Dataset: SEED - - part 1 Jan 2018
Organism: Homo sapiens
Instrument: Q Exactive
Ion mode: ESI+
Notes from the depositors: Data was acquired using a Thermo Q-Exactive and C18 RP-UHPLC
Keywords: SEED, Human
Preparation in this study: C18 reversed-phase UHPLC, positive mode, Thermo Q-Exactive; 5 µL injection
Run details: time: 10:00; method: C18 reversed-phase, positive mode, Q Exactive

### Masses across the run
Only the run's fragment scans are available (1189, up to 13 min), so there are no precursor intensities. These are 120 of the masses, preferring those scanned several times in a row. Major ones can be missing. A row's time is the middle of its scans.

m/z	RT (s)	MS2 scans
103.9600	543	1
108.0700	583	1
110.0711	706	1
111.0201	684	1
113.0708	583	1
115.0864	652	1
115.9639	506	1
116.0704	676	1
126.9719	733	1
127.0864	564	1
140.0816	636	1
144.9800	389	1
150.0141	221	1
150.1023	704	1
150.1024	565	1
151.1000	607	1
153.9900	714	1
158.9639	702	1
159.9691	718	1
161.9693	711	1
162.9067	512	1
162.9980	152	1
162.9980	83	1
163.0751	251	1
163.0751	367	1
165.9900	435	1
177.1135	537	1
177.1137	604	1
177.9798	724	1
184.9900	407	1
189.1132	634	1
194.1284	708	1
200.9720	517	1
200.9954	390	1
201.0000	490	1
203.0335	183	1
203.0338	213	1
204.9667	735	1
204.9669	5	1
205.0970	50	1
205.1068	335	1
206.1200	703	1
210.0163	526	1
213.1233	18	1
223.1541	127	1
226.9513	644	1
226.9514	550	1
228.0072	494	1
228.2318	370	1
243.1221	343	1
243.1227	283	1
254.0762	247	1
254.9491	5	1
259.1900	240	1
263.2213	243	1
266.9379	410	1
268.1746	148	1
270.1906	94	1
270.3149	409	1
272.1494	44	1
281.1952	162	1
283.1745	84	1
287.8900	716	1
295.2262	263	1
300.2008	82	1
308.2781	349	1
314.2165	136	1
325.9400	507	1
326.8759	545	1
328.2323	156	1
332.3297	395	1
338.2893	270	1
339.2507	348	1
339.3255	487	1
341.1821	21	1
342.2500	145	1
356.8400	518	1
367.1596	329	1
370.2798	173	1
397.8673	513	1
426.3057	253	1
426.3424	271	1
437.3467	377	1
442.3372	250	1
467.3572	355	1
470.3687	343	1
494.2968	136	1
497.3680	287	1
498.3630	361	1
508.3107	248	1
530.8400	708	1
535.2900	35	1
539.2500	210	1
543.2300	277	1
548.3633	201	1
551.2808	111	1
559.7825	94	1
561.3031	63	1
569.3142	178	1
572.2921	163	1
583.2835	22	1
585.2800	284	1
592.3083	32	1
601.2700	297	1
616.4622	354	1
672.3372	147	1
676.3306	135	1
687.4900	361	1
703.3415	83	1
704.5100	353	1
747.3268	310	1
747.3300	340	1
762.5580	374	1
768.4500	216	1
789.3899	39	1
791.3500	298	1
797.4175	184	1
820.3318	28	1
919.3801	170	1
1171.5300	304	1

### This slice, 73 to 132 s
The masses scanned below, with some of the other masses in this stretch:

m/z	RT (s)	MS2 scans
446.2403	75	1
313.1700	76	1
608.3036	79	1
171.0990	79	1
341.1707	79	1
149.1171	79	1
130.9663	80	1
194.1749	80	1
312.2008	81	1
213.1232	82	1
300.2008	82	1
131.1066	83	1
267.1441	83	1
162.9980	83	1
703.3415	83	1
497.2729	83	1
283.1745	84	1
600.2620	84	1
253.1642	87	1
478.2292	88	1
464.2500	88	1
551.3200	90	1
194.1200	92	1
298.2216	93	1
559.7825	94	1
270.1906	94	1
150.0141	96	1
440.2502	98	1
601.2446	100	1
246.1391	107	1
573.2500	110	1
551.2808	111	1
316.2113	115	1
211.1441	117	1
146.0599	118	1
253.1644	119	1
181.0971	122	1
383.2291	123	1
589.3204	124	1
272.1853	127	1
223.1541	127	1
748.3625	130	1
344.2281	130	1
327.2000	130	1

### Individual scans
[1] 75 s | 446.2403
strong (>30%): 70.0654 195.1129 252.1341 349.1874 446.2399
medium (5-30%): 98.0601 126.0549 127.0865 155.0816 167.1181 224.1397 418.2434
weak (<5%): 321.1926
Ion C22H32N5O5+, likely [M+H]+ of C22H31N5O5; structure open. Likely class: Carboxylic acids and derivatives.
Fragment ions: 446.2399 precursor; 418.2434 C21H32N5O4+ (loss of CO); 349.1874 C17H25N4O4+ (loss of C5H7NO); 321.1926 C16H25N4O3+; 252.1341 C12H18N3O3+; 224.1397 C11H18N3O2+; 195.1129 C10H15N2O2+; 167.1181 C9H15N2O+; 155.0816 C7H11N2O2+; 127.0865 C6H11N2O+; 126.0549 C6H8NO2+; 98.0601 C5H8NO+; 70.0654 C4H8N+
Ranked candidates for C22H31N5O5 [M+H]+: 0.20 O=C1NCC(=O)N2CCCC2C(=O)N2CCCC2C(=O)N2CCCC2C(=O)N2CCCC12 (in silico); 0.80 something else

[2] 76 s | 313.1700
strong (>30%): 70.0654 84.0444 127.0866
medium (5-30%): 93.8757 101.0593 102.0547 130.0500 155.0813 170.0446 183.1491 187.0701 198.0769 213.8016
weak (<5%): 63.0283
Low-mass fragments fit 155.0813 C7H11N2O2+, 127.0866 C6H11N2O+, 102.0547 C4H8NO2+, 101.0593 C5H9O2+, 84.0444 C4H6NO+, 70.0654 C4H8N+. Commonly read as 84.0444 (glutamate or glutamine fragment), 70.0654 (proline immonium), though other structures fit. No confident formula. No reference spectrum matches.

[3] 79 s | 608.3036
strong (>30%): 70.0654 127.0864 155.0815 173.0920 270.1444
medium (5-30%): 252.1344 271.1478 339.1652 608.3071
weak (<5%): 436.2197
Ion C27H42N7O9+, likely [M+H]+ of C27H41N7O9; structure open.
Fragment ions: 608.3071 precursor; 436.2197 C20H30N5O6+; 270.1444 C12H20N3O4+; 252.1344 C12H18N3O3+; 173.0920 C7H13N2O3+; 155.0815 C7H11N2O2+; 127.0864 C6H11N2O+; 70.0654 C4H8N+

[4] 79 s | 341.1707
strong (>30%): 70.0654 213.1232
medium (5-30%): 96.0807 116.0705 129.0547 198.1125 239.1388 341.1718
Ion C16H25N2O6+, likely [M+H]+ of C16H24N2O6; structure open. Likely class: Carboxylic acids and derivatives.
Fragment ions: 341.1718 precursor; 239.1388 C12H19N2O3+; 213.1232 C10H17N2O3+; 198.1125 C10H16NO3+; 129.0547 C6H9O3+; 116.0705 C5H10NO2+; 96.0807 C6H10N+; 70.0654 C4H8N+

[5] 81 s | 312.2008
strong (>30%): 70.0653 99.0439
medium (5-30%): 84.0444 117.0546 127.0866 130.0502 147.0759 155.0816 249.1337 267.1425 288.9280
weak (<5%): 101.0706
Tentative composition C13H30NO7+. A better scan would help confirm this.
Fragment ions: 249.1337 C11H21O6+; 117.0546 C5H9O3+; 99.0439 C5H7O2+

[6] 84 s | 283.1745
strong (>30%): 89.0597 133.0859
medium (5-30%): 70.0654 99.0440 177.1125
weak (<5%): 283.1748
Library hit: Hexaethylene glycol; C12H26O7; [M+H]+; OCCOCCOCCOCCOCCOCCO.
Fragment ions: 283.1748 precursor; 177.1125 C8H17O4+ from *CCOCCOCCOCCO; 133.0859 C6H13O3+ from *CCOCCOCCO; 89.0597 C4H9O2+ from *CCOCCO

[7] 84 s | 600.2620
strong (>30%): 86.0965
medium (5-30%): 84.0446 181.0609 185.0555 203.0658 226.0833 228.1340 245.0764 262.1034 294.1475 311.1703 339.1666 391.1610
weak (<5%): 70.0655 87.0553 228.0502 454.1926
Ion C24H38N7O11+, likely [M+H]+ of C24H37N7O11; structure open.
Fragment ions: 454.1926 C19H28N5O8+; 339.1666 C15H23N4O5+; 262.1034 C9H16N3O6+; 245.0764 C9H13N2O6+; 228.1340 C10H18N3O3+; 228.0502 C9H10NO6+; 226.0833 C10H8N7+; 203.0658 C7H11N2O5+; 185.0555 C7H9N2O4+; 181.0609 C8H9N2O3+; 87.0553 C3H7N2O+; 86.0965 C5H12N+; 84.0446 C4H6NO+; 70.0655 C4H8N+

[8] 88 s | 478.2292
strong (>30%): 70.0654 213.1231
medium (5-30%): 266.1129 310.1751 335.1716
Ion C22H32N5O7+, likely [M+H]+ of C22H31N5O7; structure open.
Fragment ions: 335.1716 C16H23N4O4+; 310.1751 C15H24N3O4+; 266.1129 C12H16N3O4+; 213.1231 C10H17N2O3+; 70.0654 C4H8N+
Ranked candidates for C22H31N5O7 [M+H]+: 0.20 O=C1CCC(C(=O)NCC(=O)N2CCCC2C(=O)N2CCCC2C(=O)N2CCCC2C(=O)O)N1 (in silico); 0.80 something else

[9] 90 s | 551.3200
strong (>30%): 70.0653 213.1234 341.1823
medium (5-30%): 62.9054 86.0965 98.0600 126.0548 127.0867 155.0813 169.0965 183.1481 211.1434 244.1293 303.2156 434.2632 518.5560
Low-mass fragments fit 155.0813 C7H11N2O2+, 127.0867 C6H11N2O+, 126.0548 C6H8NO2+, 98.0600 C5H8NO+, 86.0965 C5H12N+, 70.0653 C4H8N+. Commonly read as 70.0653 (proline immonium), though other structures fit. No confident formula. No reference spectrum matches.

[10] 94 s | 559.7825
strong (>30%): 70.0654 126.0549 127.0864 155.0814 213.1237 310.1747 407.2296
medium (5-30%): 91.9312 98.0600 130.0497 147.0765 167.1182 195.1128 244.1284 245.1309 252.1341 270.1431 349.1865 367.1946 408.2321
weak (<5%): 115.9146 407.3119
Low-mass fragments fit 167.1182 C9H15N2O+, 155.0814 C7H11N2O2+, 147.0765 C5H11N2O3+, 130.0497 C5H8NO3+, 127.0864 C6H11N2O+, 126.0549 C6H8NO2+, 98.0600 C5H8NO+, 70.0654 C4H8N+. Commonly read as 70.0654 (proline immonium), though other structures fit. No confident formula. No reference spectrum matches.

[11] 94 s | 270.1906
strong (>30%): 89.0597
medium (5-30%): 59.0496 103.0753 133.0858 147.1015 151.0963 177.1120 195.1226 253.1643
Ion C11H28NO6+, likely [M+NH4]+ of C11H24O6; structure open.
Fragment ions: 253.1643 C11H25O6+ (loss of NH3); 195.1226 C8H19O5+ (loss of C3H9NO); 177.1120 C8H17O4+; 151.0963 C6H15O4+; 147.1015 C7H15O3+; 133.0858 C6H13O3+; 103.0753 C5H11O2+; 89.0597 C4H9O2+; 59.0496 C3H7O+
Ranked candidates for C11H24O6 [M+NH4]+: 0.10 CC(CO)OCCOCCOCCOCCO (in silico); 0.10 CC(O)COCCOCCOCCOCCO; 0.07 2,5,8,11,14-Pentaoxahexadecan-16-ol, COCCOCCOCCOCCOCCO; 0.73 something else

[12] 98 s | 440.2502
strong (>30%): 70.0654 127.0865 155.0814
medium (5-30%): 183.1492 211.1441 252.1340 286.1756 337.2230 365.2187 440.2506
Ion C20H34N5O6+, likely [M+H]+ of C20H33N5O6; structure open.
Fragment ions: 440.2506 precursor; 365.2187 C18H29N4O4+ (loss of C2H5NO2); 337.2230 C17H29N4O3+; 286.1756 C13H24N3O4+; 252.1340 C12H18N3O3+; 211.1441 C11H19N2O2+; 183.1492 C10H19N2O+; 155.0814 C7H11N2O2+; 127.0865 C6H11N2O+; 70.0654 C4H8N+
Ranked candidates for C20H33N5O6 [M+H]+: 0.08 CCC(C)C(NC(=O)C1CCCN1C(=O)C1CCCN1C(=O)CN)C(=O)NCC(=O)O (in silico); 0.04 CC(C)CC(NC(=O)C1CCCN1C(=O)C1CCCN1C(=O)CN)C(=O)NCC(=O)O (in silico); 0.88 something else

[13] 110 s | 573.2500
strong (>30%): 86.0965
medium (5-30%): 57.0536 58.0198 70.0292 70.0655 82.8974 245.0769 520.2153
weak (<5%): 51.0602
Ion C23H37N6O11+, likely [M+H]+ of C23H36N6O11; structure open.
Fragment ions: 245.0769 C9H13N2O6+; 86.0965 C5H12N+; 70.0655 C4H8N+; 70.0292 C3H4NO+

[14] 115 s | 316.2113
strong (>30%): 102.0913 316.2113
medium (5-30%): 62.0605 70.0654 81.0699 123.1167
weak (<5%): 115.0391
Ion C16H30NO5+, likely [M+H]+ of C16H29NO5; structure open. Likely class: Fatty Acyls.
Fragment ions: 316.2113 precursor; 123.1167 C9H15+; 115.0391 C5H7O3+; 102.0913 C5H12NO+; 81.0699 C6H9+; 70.0654 C4H8N+; 62.0605 C2H8NO+
Ranked candidates for C16H29NO5 [M+H]+: 0.11 COC(=O)CCC(=O)OCCN1C(C)(C)CC(O)CC1(C)C; 0.03 CC1(C)CC(OC(=O)CCCC(=O)O)CC(C)(C)N1CCO (in silico); 0.03 COC(=O)CCC(=O)OC1CC(C)(C)N(CCO)C(C)(C)C1 (in silico); 0.83 something else

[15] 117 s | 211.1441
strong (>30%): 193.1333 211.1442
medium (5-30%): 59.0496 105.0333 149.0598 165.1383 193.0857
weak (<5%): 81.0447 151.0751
Ion C11H19N2O2+, likely [M+H]+ of C11H18N2O2; structure open.
Fragment ions: 211.1442 precursor; 193.1333 C11H17N2O+ (loss of H2O); 165.1383 C10H17N2+ (loss of CH2O2); 151.0751 C9H11O2+ (loss of C2H8N2); 105.0333 C7H5O+; 81.0447 C4H5N2+; 59.0496 C3H7O+
Ranked candidates for C11H18N2O2 [M+H]+: 0.38 8-(1H-imidazol-5-yl)octanoic acid, O=C(O)CCCCCCCc1cnc[nH]1; 0.62 something else

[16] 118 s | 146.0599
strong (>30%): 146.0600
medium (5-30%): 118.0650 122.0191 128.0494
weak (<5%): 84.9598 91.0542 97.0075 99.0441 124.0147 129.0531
Composition C9H8NO+; not identified further.
Fragment ions: 146.0600 precursor; 128.0494 C9H6N+ (loss of H2O); 118.0650 C8H8N+ (loss of CO); 91.0542 C7H7+ (loss of C2HNO)

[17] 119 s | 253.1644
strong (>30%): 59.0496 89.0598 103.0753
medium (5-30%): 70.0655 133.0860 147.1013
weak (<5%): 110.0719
Putatively 2,5,8,11,14-Pentaoxahexadecan-16-ol (C11H24O6, [M+H]+): COCCOCCOCCOCCOCCO.
Fragment ions: 147.1013 C7H15O3+ from *CCOCCOCCOC; 133.0860 C6H13O3+; 103.0753 C5H11O2+ from *CCOCCOC; 89.0598 C4H9O2+; 59.0496 C3H7O+

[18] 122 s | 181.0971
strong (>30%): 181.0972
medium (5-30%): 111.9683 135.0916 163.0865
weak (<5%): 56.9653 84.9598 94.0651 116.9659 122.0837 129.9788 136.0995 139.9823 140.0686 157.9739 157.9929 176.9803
Composition C9H13N2O2+; not identified further.
Fragment ions: 181.0972 precursor; 163.0865 C9H11N2O+ (loss of H2O); 136.0995 C8H12N2+•; 135.0916 C8H11N2+ (loss of CH2O2); 122.0837 C7H10N2+•; 94.0651 C6H8N+ (loss of C3H5NO2)

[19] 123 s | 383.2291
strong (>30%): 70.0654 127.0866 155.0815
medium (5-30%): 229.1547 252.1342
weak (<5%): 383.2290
Ion C18H31N4O5+, likely [M+H]+ of C18H30N4O5; structure open.
Fragment ions: 383.2290 precursor; 252.1342 C12H18N3O3+; 229.1547 C11H21N2O3+; 155.0815 C7H11N2O2+; 127.0866 C6H11N2O+; 70.0654 C4H8N+
Ranked candidates for C18H30N4O5 [M+H]+: 0.10 CC(C)CC(NC(=O)C1CCCN1C(=O)C1CCCN1C(=O)CN)C(=O)O (in silico); 0.06 CCC(C)C(NC(=O)C1CCCN1C(=O)C1CCCN1C(=O)CN)C(=O)O (in silico); 0.84 something else

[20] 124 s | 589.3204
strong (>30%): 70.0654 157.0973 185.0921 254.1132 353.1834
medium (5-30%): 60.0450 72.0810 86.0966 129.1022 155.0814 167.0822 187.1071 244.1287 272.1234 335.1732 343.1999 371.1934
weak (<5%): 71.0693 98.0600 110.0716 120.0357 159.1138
Low-mass fragments fit 157.0973 C7H13N2O2+, 155.0814 C7H11N2O2+, 129.1022 C6H13N2O+, 86.0966 C5H12N+, 72.0810 C4H10N+, 70.0654 C4H8N+. Commonly read as 86.0966 (leucine or isoleucine immonium), 70.0654 (proline immonium), though other structures fit. No confident formula. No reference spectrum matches.

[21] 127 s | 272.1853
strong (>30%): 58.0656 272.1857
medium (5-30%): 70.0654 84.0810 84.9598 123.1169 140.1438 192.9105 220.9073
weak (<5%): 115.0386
Ion C14H26NO4+, likely [M+H]+ of C14H25NO4; structure open.
Fragment ions: 272.1857 precursor; 140.1438 C9H18N+; 123.1169 C9H15+; 115.0386 C5H7O3+; 84.0810 C5H10N+; 70.0654 C4H8N+; 58.0656 C3H8N+
Ranked candidates for C14H25NO4 [M+H]+: 0.25 COC(=O)CCC(=O)OC1CC(C)(C)NC(C)(C)C1; 0.23 CC1(C)CC(OC(=O)CCCC(=O)O)CC(C)(C)N1; 0.04 CC(CC(=O)OC1CC(C)(C)NC(C)(C)C1)C(=O)O; 0.48 something else

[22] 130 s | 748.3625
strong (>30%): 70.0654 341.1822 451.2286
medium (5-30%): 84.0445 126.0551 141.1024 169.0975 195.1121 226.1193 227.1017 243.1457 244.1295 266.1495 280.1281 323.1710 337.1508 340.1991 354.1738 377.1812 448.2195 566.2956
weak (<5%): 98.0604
Low-mass fragments fit 169.0975 C8H13N2O2+, 141.1024 C7H13N2O+, 126.0551 C6H8NO2+, 84.0445 C4H6NO+, 70.0654 C4H8N+. Commonly read as 70.0654 (proline immonium), though other structures fit. No confident formula. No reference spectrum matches.

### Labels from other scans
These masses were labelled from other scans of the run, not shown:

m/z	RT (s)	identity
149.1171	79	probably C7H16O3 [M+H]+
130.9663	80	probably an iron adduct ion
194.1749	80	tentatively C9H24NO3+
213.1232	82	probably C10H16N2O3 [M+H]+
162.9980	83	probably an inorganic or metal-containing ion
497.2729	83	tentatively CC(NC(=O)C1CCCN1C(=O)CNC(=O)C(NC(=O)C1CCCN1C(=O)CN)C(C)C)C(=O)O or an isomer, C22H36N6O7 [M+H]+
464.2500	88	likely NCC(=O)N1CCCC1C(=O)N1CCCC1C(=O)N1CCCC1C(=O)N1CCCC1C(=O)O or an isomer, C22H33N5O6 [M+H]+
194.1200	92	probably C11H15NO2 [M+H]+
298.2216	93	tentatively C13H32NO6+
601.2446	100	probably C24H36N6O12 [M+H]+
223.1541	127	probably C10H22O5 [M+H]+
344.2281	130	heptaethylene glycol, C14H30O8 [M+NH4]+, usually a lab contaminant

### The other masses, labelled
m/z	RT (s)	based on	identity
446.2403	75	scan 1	probably C22H31N5O5 [M+H]+
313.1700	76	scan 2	unassigned
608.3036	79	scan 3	probably C27H41N7O9 [M+H]+
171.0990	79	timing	probably [M+Na]+ of the molecule that gives 149.1171 (C7H16O3)
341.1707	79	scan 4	probably C16H24N2O6 [M+H]+
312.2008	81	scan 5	tentatively C13H30NO7+
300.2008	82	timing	probably [M+NH4]+ of the molecule that gives 283.1745 (putatively Hexaethylene glycol), usually a lab contaminant
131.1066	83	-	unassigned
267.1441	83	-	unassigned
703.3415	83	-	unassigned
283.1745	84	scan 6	putatively Hexaethylene glycol, C12H26O7 [M+H]+, usually a lab contaminant
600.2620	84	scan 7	probably C24H37N7O11 [M+H]+
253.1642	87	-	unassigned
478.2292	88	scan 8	probably C22H31N5O7 [M+H]+
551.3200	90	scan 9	unassigned
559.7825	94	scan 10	unassigned
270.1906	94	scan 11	probably C11H24O6 [M+NH4]+
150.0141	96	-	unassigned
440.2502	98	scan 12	probably C20H33N5O6 [M+H]+
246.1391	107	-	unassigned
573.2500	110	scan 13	probably C23H36N6O11 [M+H]+
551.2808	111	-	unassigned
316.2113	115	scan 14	probably C16H29NO5 [M+H]+
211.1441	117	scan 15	probably C11H18N2O2 [M+H]+
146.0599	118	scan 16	C9H8NO+
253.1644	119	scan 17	putatively 2,5,8,11,14-Pentaoxahexadecan-16-ol, C11H24O6 [M+H]+, usually a lab contaminant
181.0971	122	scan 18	C9H13N2O2+
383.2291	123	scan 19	probably C18H30N4O5 [M+H]+
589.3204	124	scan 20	unassigned
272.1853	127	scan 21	probably C14H25NO4 [M+H]+
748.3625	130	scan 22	unassigned
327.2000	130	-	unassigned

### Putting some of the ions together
- At 79 s, 2 masses probably come from one molecule, C7H16O3: 149.1171 [M+H]+ and 171.0990 [M+Na]+.
- At 84 s, 2 masses probably come from one molecule, putatively Hexaethylene glycol (C12H26O7), usually a lab contaminant: 283.1745 [M+H]+ and 300.2008 [M+NH4]+.